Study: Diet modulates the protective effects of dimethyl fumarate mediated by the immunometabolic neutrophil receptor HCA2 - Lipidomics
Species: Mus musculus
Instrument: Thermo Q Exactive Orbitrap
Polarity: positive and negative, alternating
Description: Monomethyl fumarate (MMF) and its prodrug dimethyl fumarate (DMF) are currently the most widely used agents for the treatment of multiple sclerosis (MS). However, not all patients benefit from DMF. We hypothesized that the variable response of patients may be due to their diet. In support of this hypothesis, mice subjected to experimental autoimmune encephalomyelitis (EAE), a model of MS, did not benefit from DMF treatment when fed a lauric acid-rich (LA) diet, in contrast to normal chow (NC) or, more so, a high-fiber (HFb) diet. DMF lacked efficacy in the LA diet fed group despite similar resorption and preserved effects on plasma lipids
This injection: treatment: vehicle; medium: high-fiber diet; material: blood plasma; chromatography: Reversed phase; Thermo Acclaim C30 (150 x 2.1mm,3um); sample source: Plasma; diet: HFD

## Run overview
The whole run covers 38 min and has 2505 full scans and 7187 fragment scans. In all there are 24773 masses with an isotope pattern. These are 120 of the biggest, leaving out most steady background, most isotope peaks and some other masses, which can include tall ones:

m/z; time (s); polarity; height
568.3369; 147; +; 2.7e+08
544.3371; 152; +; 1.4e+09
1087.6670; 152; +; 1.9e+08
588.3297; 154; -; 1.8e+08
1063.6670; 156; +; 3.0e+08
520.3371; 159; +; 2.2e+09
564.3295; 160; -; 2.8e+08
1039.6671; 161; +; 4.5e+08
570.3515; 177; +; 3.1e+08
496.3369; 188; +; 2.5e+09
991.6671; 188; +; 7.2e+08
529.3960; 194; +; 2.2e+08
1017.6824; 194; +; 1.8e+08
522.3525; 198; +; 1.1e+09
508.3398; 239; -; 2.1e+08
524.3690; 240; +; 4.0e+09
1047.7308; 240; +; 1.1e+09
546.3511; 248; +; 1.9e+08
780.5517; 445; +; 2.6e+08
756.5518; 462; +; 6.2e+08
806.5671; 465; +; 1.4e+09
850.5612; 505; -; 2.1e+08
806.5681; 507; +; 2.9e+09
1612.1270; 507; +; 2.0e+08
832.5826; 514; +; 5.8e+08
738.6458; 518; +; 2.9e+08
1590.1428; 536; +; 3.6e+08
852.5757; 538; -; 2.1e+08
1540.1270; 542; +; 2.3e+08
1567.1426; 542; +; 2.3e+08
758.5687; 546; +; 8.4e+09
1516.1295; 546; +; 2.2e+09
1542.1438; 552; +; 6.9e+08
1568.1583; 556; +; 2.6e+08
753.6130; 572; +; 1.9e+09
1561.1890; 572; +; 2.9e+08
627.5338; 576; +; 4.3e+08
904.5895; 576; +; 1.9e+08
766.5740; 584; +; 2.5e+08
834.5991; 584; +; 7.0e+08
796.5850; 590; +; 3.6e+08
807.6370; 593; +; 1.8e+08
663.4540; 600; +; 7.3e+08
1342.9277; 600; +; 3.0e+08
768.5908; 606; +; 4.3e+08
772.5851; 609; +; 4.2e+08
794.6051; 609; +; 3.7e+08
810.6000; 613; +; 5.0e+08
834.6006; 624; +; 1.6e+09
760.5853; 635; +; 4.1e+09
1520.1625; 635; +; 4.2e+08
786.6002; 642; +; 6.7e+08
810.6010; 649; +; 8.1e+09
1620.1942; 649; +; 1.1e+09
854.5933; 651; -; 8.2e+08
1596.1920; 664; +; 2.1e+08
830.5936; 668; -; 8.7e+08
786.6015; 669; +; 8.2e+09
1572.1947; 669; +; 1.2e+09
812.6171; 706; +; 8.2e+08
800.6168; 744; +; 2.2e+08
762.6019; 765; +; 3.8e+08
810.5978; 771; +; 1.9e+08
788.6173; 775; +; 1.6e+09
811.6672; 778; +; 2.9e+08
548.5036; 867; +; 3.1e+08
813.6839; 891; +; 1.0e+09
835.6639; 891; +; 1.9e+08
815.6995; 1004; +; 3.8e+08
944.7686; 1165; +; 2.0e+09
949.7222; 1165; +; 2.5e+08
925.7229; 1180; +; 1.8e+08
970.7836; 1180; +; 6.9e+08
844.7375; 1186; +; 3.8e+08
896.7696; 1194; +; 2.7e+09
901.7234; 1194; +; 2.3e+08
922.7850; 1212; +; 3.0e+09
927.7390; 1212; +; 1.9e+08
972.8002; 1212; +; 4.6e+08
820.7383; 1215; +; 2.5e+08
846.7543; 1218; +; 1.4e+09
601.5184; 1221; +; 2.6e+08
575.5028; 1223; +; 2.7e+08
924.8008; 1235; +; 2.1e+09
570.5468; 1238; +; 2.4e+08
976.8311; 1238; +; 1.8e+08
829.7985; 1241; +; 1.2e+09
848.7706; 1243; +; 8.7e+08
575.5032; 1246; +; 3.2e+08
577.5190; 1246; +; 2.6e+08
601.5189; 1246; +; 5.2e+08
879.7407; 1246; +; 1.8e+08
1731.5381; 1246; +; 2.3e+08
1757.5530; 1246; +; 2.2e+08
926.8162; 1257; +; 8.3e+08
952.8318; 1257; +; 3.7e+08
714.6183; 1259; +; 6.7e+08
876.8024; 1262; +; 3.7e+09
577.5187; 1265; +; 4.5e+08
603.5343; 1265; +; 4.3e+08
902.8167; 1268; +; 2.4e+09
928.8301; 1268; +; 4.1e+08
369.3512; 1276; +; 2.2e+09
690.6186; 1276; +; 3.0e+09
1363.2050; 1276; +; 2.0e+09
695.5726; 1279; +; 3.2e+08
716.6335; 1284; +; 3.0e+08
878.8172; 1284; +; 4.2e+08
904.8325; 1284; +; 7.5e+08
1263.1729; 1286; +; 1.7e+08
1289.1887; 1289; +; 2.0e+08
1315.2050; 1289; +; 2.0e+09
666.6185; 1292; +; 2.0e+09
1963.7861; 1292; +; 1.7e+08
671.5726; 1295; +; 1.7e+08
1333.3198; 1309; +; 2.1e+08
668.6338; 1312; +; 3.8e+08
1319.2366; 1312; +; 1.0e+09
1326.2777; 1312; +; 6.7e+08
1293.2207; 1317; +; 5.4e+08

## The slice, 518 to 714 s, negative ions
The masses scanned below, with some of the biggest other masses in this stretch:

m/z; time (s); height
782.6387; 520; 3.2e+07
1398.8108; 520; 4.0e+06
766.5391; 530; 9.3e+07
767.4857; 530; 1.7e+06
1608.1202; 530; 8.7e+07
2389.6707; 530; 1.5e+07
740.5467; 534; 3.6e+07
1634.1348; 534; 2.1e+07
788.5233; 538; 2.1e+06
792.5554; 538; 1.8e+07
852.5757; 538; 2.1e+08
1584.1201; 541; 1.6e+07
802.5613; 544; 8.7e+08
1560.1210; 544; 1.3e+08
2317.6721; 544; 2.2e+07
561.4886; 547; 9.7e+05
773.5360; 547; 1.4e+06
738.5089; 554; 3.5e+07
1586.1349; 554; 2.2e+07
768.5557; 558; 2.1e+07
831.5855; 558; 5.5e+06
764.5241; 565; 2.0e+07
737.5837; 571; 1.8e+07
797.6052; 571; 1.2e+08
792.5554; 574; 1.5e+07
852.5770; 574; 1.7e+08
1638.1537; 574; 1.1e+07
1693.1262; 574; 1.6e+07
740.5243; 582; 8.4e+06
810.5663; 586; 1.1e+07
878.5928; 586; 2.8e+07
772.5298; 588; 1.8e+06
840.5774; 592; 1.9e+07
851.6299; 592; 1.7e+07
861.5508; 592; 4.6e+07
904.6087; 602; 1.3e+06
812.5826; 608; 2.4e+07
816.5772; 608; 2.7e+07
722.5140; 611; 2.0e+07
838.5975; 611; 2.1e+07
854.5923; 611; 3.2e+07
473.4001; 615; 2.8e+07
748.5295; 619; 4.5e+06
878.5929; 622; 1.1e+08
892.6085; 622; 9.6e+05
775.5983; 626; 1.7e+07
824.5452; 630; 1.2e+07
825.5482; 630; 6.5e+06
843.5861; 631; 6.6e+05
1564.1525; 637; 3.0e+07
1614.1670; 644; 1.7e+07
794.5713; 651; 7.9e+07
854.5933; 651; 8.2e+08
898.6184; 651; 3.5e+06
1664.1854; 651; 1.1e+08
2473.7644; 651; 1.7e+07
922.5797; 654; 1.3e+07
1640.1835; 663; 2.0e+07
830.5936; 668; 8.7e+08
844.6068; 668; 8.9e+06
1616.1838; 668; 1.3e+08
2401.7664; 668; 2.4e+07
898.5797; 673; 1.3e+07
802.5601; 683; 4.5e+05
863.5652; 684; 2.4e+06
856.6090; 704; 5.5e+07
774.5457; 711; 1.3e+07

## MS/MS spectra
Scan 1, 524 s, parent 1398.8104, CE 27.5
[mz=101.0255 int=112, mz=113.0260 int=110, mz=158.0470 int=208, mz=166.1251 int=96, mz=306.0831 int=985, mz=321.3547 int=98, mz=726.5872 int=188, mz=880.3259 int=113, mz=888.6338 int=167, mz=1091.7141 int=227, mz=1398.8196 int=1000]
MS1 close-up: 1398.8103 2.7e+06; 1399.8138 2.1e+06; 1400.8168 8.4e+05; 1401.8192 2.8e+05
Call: Likely formula C67H121N3O27 ([M-H]-, ion C67H120N3O27-). Estimated probability 0.93. Class: Sphingolipids.
Fragment ions: 101.0255 C4H5O3-; 113.0260 C5H5O3-; 158.0470 C6H8NO4-; 166.1251 C10H16NO-; 306.0831 C11H16NO9-; 321.3547 C23H45-; 880.3259 C29H58N3O27-; 1398.8196 precursor
Ranked candidates for C67H121N3O27 [M-H]-: CCCCCCCCCCCCCC=CC(O)C(COC1OC(CO)C(OC2OC(CO)C(OC3OC(CO)C(O)C(O)C3NC(C)=O)C(OC3(C(=O)O)CC(O)C(NC(=O)CO)C(C(O)C(O)CO)O3)C2O)C(O)C1O)NC(=O)CCCCCCCCCCCCCCCCC 0.50; GM2 t18:0/18:1, CCCCCCCCC=CCCCCCCCC(=O)NC(COC1OC(CO)C(OC2OC(CO)C(OC3OC(CO)C(O)C(O)C3NC(C)=O)C(OC3(C(=O)O)CC(O)C(NC(C)=O)C(C(O)C(O)CO)O3)C2O)C(O)C1O)C(O)C(O)CCCCCCCCCCCCCC 0.04; other 0.46

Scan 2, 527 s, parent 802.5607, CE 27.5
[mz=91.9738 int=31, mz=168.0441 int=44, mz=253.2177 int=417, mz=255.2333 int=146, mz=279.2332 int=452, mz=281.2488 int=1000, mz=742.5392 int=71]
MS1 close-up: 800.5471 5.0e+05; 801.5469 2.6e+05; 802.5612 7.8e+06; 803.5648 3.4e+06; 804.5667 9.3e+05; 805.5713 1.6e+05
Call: Level 3: PC 34:2 | C42H80NO8P | [M+HCOO]-. Only the total of carbons and double bonds is known.
Fragment ions: 168.0441 C4H11NO4P-; 253.2177 C16H29O2-; 255.2333 C16H31O2-; 279.2332 C18H31O2-; 281.2488 C18H33O2-; 742.5392 C41H77NO8P-

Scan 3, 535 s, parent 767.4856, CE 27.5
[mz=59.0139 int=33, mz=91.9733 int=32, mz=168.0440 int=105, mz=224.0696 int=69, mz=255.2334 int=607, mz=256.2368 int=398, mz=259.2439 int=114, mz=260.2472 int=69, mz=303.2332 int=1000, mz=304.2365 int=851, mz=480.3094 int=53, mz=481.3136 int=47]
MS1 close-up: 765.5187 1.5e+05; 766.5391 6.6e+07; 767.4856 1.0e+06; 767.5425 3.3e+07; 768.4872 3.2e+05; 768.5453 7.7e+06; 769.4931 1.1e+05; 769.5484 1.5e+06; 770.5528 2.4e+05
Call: The ion is C42H72O10P-. Estimated probability 0.97. Class: Glycerophospholipids.
Fragment ions: 168.0440 C8H8O4-•; 255.2334 C16H31O2-; 259.2439 C19H31-; 303.2332 C20H31O2-; 481.3136 C27H46O5P-

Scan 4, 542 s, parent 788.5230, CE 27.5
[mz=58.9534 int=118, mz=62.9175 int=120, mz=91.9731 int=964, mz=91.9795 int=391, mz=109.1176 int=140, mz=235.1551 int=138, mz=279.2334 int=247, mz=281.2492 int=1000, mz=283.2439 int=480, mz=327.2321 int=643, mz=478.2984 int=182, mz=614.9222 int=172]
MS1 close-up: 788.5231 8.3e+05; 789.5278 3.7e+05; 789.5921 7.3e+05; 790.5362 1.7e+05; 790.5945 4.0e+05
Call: Likely formula C45H76NO8P ([M-H]-, ion C45H75NO8P-). Estimated probability 0.96.
Fragment ions: 235.1551 C11H23O5-; 279.2334 C18H31O2-; 281.2492 C18H33O2-; 283.2439 C21H31-

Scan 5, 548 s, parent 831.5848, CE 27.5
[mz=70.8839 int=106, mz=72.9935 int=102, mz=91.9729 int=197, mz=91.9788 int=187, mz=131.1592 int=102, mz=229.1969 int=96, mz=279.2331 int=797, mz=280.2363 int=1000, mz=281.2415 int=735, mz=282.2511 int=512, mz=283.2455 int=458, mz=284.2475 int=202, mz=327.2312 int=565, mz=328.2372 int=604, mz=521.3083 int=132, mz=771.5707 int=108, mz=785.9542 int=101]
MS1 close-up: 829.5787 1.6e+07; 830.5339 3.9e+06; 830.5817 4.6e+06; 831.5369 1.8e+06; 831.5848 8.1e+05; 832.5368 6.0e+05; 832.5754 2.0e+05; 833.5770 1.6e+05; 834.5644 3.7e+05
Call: Low-mass fragments fit 72.9935 C2HO3-. The spectrum may be mixed.

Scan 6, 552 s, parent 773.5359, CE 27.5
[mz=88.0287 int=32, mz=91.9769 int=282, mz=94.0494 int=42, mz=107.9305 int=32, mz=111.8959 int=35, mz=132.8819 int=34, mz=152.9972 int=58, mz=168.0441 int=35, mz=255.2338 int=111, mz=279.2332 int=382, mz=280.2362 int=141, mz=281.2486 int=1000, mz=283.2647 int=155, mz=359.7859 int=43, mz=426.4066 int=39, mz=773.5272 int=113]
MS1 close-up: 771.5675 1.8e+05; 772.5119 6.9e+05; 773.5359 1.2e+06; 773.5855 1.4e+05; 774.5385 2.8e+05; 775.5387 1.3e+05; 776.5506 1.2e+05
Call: Lipid: PG 18:1_18:1 (C42H79O10P, [M-H]-).
Fragment ions: 152.9972 C3H6O5P-; 255.2338 C16H31O2-; 279.2332 C18H31O2-; 281.2486 C18H33O2-; 283.2647 C18H35O2-; 773.5272 precursor

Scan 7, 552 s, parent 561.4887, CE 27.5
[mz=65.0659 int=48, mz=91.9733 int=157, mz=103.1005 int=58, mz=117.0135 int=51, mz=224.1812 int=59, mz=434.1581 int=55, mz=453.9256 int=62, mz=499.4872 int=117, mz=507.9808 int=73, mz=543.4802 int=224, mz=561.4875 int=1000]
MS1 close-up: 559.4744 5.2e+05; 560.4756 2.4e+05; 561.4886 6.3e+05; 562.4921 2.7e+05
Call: Tentative composition C36H65O4-.

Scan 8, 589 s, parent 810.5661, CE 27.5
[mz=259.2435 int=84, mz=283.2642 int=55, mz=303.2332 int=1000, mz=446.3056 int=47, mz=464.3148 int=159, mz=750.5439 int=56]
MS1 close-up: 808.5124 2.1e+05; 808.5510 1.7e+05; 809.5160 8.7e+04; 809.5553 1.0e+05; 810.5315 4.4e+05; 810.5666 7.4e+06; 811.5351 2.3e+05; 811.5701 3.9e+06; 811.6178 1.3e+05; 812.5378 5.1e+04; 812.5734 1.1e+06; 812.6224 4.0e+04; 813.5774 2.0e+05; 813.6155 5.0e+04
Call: Likely formula C44H80NO7P ([M+HCOO]-, ion C45H81NO9P-). Estimated probability 0.96.
Fragment ions: 259.2435 C19H31-; 283.2642 C18H35O2-; 303.2332 C20H31O2-; 446.3056 C23H45NO5P-; 464.3148 C23H47NO6P-; 750.5439 C43H77NO7P-

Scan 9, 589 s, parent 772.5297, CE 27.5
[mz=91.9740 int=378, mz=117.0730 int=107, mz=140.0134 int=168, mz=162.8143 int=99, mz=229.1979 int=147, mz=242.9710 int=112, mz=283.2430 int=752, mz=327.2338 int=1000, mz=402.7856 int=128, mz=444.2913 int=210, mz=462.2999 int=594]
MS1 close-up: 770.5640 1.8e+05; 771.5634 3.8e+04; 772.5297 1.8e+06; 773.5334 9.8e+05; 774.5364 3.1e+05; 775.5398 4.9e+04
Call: The ion is C45H75NO7P-. Estimated probability 1.00. Class: Glycerophospholipids.
Fragment ions: 140.0134 C2H7NO4P-; 229.1979 C17H25-; 283.2430 C21H31-; 444.2913 C23H43NO5P-

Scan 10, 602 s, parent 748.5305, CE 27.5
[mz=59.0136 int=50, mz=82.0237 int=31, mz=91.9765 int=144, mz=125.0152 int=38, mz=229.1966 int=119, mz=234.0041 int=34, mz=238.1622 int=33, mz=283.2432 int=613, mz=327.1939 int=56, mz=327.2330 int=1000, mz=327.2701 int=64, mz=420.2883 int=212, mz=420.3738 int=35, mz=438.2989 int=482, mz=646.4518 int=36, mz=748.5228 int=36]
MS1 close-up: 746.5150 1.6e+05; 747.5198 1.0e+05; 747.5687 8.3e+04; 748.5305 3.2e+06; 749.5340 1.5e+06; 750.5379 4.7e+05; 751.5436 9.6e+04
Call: The ion is C43H75NO7P-. Estimated probability 1.00.
Fragment ions: 59.0136 C2H3O2-; 229.1966 C17H25-; 283.2432 C21H31-; 327.1939 C14H32O6P-; 327.2701 C23H35O-; 420.2883 C21H43NO5P-; 438.2989 C21H45NO6P-; 748.5228 precursor

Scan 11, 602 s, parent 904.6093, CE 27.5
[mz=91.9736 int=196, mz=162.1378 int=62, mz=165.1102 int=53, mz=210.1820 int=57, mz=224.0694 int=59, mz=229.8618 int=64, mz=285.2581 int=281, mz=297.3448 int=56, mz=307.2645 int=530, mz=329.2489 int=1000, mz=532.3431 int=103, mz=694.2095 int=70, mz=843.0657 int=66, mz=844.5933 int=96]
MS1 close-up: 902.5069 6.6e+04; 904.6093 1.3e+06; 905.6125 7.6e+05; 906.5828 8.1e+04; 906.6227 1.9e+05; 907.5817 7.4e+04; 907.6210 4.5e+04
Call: Level 3: PC 20:2_22:5 | C50H86NO8P | [M+HCOO]-.
Fragment ions: 224.0694 C7H15NO5P-; 285.2581 C21H33-; 307.2645 C20H35O2-; 329.2489 C22H33O2-; 532.3431 C27H51NO7P-

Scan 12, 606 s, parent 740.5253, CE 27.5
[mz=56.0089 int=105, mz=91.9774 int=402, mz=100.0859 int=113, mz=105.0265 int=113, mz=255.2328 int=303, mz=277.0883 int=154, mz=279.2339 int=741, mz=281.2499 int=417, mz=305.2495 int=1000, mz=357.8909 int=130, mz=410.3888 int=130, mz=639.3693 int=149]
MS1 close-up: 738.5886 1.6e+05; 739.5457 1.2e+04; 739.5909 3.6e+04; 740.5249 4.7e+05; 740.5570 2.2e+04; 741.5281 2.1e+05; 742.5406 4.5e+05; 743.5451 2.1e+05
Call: Likely formula C41H76NO8P ([M-H]-, ion C41H75NO8P-). Estimated probability 0.95. Class: Glycerophospholipids.
Fragment ions: 255.2328 C16H31O2-; 277.0883 C18H13O3-; 279.2339 C18H31O2-; 281.2499 C18H33O2-; 305.2495 C20H33O2-

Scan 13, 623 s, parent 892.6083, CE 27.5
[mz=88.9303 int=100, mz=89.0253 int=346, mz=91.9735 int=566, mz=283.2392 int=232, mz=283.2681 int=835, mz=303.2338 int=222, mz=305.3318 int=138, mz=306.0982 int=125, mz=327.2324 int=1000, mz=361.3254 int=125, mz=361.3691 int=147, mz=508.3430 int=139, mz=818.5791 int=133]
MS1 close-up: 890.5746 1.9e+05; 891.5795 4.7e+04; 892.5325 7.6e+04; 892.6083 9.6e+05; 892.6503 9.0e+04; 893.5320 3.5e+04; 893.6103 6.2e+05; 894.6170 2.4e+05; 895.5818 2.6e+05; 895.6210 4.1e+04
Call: phosphatidylcholine; PC 18:0_22:6; C48H84NO8P; [M+CH3COO]-. Chain lengths come from the fragments; sn-positions and double-bond positions are open.
Fragment ions: 89.0253 C3H5O3-; 303.2338 C20H31O2-

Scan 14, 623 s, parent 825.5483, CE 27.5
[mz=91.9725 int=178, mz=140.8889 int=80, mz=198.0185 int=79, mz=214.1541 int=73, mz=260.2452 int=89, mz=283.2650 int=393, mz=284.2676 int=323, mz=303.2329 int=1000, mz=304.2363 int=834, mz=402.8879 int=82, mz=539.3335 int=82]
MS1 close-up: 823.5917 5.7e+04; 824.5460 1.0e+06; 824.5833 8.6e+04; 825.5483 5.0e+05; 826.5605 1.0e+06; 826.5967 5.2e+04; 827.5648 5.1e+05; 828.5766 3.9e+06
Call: Likely the lipid PS 39:4 (C45H80NO10P, [M-H]-). The selected precursor is its M+1 isotope peak. Estimated probability 0.78.

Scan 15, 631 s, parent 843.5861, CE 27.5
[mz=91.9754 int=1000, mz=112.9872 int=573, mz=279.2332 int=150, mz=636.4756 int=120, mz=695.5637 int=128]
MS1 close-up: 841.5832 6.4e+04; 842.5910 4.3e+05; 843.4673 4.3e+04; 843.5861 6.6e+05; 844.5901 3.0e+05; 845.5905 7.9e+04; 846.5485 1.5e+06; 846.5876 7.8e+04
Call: The ion is C43H85N2NaO10P-. Another ion of the same compound would help confirm this. Estimated probability 0.96.

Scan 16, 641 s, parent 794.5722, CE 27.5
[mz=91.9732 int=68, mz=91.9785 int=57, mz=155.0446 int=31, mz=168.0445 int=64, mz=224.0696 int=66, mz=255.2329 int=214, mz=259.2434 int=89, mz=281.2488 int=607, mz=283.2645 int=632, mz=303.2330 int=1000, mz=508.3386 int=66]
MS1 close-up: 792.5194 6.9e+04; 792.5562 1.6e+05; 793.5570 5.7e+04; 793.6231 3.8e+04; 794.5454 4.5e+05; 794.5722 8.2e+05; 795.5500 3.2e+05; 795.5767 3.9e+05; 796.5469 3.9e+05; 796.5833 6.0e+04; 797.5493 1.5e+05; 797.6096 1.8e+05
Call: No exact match. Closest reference: PE 38:4 ([M-H]- 766.5392), shifted by +28.0313 (+C2H4). Formula C45H82NO8P, [M-H]-. Treat the relationship as a lead only.
Fragment ions: 168.0445 C4H11NO4P-; 224.0696 C7H15NO5P-; 259.2434 C19H31-; 283.2645 C18H35O2-; 303.2330 C20H31O2-

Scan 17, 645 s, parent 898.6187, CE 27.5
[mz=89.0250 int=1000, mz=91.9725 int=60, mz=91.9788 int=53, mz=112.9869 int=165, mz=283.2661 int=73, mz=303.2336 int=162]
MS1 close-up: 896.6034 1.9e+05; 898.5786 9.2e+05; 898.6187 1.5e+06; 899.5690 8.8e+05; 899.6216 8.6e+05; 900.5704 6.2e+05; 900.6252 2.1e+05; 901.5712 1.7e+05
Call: The ion is C49H89NO11P-. Another ion of the same compound would help confirm this. Estimated probability 0.93.
Fragment ions: 89.0250 C3H5O3-; 283.2661 C18H35O2-; 303.2336 C20H31O2-

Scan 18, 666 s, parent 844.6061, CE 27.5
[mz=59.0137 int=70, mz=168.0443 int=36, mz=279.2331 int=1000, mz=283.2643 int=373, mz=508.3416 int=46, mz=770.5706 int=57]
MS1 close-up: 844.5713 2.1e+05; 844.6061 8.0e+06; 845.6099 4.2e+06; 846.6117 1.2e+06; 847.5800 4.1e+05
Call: Lipid: PC 18:0_18:2 (C44H84NO8P, [M+CH3COO]-).
Fragment ions: 59.0137 C2H3O2-; 279.2331 C18H31O2-; 283.2643 C18H35O2-; 508.3416 C25H51NO7P-; 770.5706 C43H81NO8P-

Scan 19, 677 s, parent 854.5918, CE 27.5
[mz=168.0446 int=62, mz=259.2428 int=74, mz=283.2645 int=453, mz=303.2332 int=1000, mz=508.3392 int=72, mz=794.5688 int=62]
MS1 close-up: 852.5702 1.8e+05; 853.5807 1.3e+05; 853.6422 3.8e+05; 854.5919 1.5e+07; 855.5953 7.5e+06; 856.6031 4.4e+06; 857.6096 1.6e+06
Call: Level 3: PC 18:0_20:4 | C46H84NO8P | [M+HCOO]-. Chain lengths come from the fragments; sn-positions and double-bond positions are open.
Fragment ions: 168.0446 C4H11NO4P-; 259.2428 C19H31-; 283.2645 C18H35O2-; 303.2332 C20H31O2-; 508.3392 C25H51NO7P-; 794.5688 C45H81NO8P-

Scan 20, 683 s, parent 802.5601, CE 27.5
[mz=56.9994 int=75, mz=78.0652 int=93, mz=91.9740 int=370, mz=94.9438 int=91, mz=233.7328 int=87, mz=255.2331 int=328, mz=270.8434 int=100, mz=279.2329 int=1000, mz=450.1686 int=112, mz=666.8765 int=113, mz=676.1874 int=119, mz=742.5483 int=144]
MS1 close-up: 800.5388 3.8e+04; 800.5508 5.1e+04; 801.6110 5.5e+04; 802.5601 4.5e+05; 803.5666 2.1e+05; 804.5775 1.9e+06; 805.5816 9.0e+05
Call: PC 16:0_18:2, C42H80NO8P, [M+HCOO]-; phosphatidylcholine by its class-specific fragments. Chain lengths come from the fragments; sn-positions and double-bond positions are open.
Fragment ions: 56.9994 C2HO2-; 255.2331 C16H31O2-; 279.2329 C18H31O2-; 450.1686 C19H31O10P-•

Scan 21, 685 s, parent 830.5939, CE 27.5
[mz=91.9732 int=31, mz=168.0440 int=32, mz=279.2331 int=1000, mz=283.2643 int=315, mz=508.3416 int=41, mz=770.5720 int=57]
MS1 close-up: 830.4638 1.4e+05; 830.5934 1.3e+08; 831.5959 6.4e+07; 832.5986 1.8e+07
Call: This mass peaks at the same time as that of scan 18, and the two masses fit one molecule, C44H84NO8P, as [M+CH3COO]- there and [M+HCOO]- here. PC 18:0_18:2, C44H84NO8P, [M+HCOO]-; phosphatidylcholine by its class-specific fragments.
Fragment ions: 279.2331 C18H31O2-; 283.2643 C18H35O2-; 508.3416 C25H51NO7P-; 770.5720 C43H81NO8P-

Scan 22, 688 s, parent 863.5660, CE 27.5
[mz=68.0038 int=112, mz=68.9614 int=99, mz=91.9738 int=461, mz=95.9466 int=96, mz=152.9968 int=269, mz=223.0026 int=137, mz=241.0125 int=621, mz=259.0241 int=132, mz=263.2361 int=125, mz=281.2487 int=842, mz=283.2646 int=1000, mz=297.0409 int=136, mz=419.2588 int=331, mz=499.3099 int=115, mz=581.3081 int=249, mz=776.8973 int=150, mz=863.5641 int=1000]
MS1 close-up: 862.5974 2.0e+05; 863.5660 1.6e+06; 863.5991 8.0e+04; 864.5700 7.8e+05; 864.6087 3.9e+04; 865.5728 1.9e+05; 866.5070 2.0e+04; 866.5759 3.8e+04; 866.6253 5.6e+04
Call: phosphatidylinositol; PI 18:0_18:1; C45H85O13P; [M-H]-.
Fragment ions: 152.9968 C3H6O5P-; 223.0026 C6H8O7P-; 241.0125 C6H10O8P-; 281.2487 C18H33O2-; 283.2646 C18H35O2-; 581.3081 C27H50O11P-; 863.5641 precursor

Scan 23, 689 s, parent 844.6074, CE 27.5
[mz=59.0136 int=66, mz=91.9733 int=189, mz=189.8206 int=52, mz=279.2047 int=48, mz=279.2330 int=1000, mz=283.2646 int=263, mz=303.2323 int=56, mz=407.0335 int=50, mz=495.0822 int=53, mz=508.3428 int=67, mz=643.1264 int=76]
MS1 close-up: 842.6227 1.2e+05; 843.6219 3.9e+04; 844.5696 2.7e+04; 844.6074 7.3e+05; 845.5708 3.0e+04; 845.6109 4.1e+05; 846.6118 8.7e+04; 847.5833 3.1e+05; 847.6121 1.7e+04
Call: The ion is C46H87NO10P-. Estimated probability 1.00.
Fragment ions: 59.0136 C2H3O2-; 279.2330 C18H31O2-; 283.2646 C18H35O2-; 303.2323 C20H31O2-; 508.3428 C25H51NO7P-

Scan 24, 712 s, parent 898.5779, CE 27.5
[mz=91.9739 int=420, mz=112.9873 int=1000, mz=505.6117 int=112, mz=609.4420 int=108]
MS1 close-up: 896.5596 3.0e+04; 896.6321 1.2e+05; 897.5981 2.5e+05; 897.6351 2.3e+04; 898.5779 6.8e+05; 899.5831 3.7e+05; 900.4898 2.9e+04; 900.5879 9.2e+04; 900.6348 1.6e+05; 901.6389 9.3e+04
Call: This mass peaks at the same time as that of scan 18, and together they fit one molecule, C44H84NO8P, as [M+CH3COO]- there and [M+CF3COO]- here. Going by this scan only: The ion is C46H86NNaO12P-. Another ion of the same compound would help confirm this. Estimated probability 0.94.
Fragment ions: 112.9873 C4HO4-; 609.4420 C35H61O8-

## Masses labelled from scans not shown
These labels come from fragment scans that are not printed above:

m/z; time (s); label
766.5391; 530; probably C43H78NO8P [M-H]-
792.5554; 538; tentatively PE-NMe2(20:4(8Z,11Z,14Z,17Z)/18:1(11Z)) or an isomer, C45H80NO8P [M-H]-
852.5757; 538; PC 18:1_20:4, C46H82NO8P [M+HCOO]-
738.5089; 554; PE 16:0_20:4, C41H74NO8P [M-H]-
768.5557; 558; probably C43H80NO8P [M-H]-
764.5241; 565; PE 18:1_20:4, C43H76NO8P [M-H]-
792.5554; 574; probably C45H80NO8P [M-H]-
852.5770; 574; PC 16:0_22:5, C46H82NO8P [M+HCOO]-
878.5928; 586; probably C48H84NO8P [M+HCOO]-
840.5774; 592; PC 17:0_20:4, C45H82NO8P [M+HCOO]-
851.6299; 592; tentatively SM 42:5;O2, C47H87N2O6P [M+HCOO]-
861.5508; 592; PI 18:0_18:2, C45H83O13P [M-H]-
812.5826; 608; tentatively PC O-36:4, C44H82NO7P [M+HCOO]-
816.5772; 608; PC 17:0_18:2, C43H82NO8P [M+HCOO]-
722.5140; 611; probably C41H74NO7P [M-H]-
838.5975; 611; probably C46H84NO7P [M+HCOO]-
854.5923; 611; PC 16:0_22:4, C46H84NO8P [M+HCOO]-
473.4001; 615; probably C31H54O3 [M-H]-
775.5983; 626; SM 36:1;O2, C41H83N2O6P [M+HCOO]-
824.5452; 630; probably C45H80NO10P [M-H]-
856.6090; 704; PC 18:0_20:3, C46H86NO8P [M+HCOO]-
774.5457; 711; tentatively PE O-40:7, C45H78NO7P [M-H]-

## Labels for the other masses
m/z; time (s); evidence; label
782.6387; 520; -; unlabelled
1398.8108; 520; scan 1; probably C67H121N3O27 [M-H]-
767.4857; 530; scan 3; C42H72O10P-
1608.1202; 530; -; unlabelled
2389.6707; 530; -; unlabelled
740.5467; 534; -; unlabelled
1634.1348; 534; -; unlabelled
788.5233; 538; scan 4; probably C45H76NO8P [M-H]-
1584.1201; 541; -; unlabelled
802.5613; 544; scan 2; PC 34:2, C42H80NO8P [M+HCOO]-
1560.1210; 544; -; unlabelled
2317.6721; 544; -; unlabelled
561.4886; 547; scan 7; tentatively C36H65O4-
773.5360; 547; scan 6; PG 18:1_18:1 or its isomer BMP, C42H79O10P [M-H]-
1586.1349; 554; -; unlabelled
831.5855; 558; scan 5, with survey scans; probably an isotope peak of 828.5767
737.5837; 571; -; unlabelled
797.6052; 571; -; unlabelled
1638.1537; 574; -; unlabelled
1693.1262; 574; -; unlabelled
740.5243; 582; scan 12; probably C41H76NO8P [M-H]-
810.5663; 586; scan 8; probably C44H80NO7P [M+HCOO]-
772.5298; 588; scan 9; C45H75NO7P-
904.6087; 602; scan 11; PC 20:2_22:5, C50H86NO8P [M+HCOO]-
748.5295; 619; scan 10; C43H75NO7P-
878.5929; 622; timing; probably [M+HCOO]- of the molecule that gives 892.6085 (PC 18:0_22:6)
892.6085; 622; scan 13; PC 18:0_22:6, C48H84NO8P [M+CH3COO]-
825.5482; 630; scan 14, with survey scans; probably an isotope peak of 824.5452
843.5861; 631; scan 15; probably C43H85N2NaO10P-
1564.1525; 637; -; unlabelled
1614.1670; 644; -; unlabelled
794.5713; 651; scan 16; probably C45H82NO8P [M-H]-
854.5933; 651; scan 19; PC 18:0_20:4, C46H84NO8P [M+HCOO]-
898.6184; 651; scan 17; probably C49H89NO11P-
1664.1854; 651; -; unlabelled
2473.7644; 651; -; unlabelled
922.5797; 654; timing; probably [M+HCOO+HCOONa]- of the molecule that gives 854.5933 (PC 18:0_20:4)
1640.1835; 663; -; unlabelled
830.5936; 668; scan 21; PC 18:0_18:2, C44H84NO8P [M+HCOO]-
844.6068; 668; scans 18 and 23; PC 18:0_18:2, C44H84NO8P [M+CH3COO]-
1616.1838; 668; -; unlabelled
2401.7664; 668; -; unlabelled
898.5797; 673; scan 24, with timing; probably [M+HCOO+HCOONa]- of the molecule that gives 830.5936 (PC 18:0_18:2)
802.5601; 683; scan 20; PC 16:0_18:2, C42H80NO8P [M+HCOO]-
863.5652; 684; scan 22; PI 18:0_18:1, C45H85O13P [M-H]-

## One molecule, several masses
- At 622 s, 2 masses probably come from one molecule, PC 18:0_22:6 (C48H84NO8P): 892.6085 [M+CH3COO]- and 878.5929 [M+HCOO]-.
- At 651 s, 2 masses probably come from one molecule, PC 18:0_20:4 (C46H84NO8P): 854.5933 [M+HCOO]- and 922.5797 [M+HCOO+HCOONa]-.
- At 668 s, 2 masses probably come from one molecule, PC 18:0_18:2 (C44H84NO8P): 830.5936 [M+HCOO]- and 898.5797 [M+HCOO+HCOONa]-.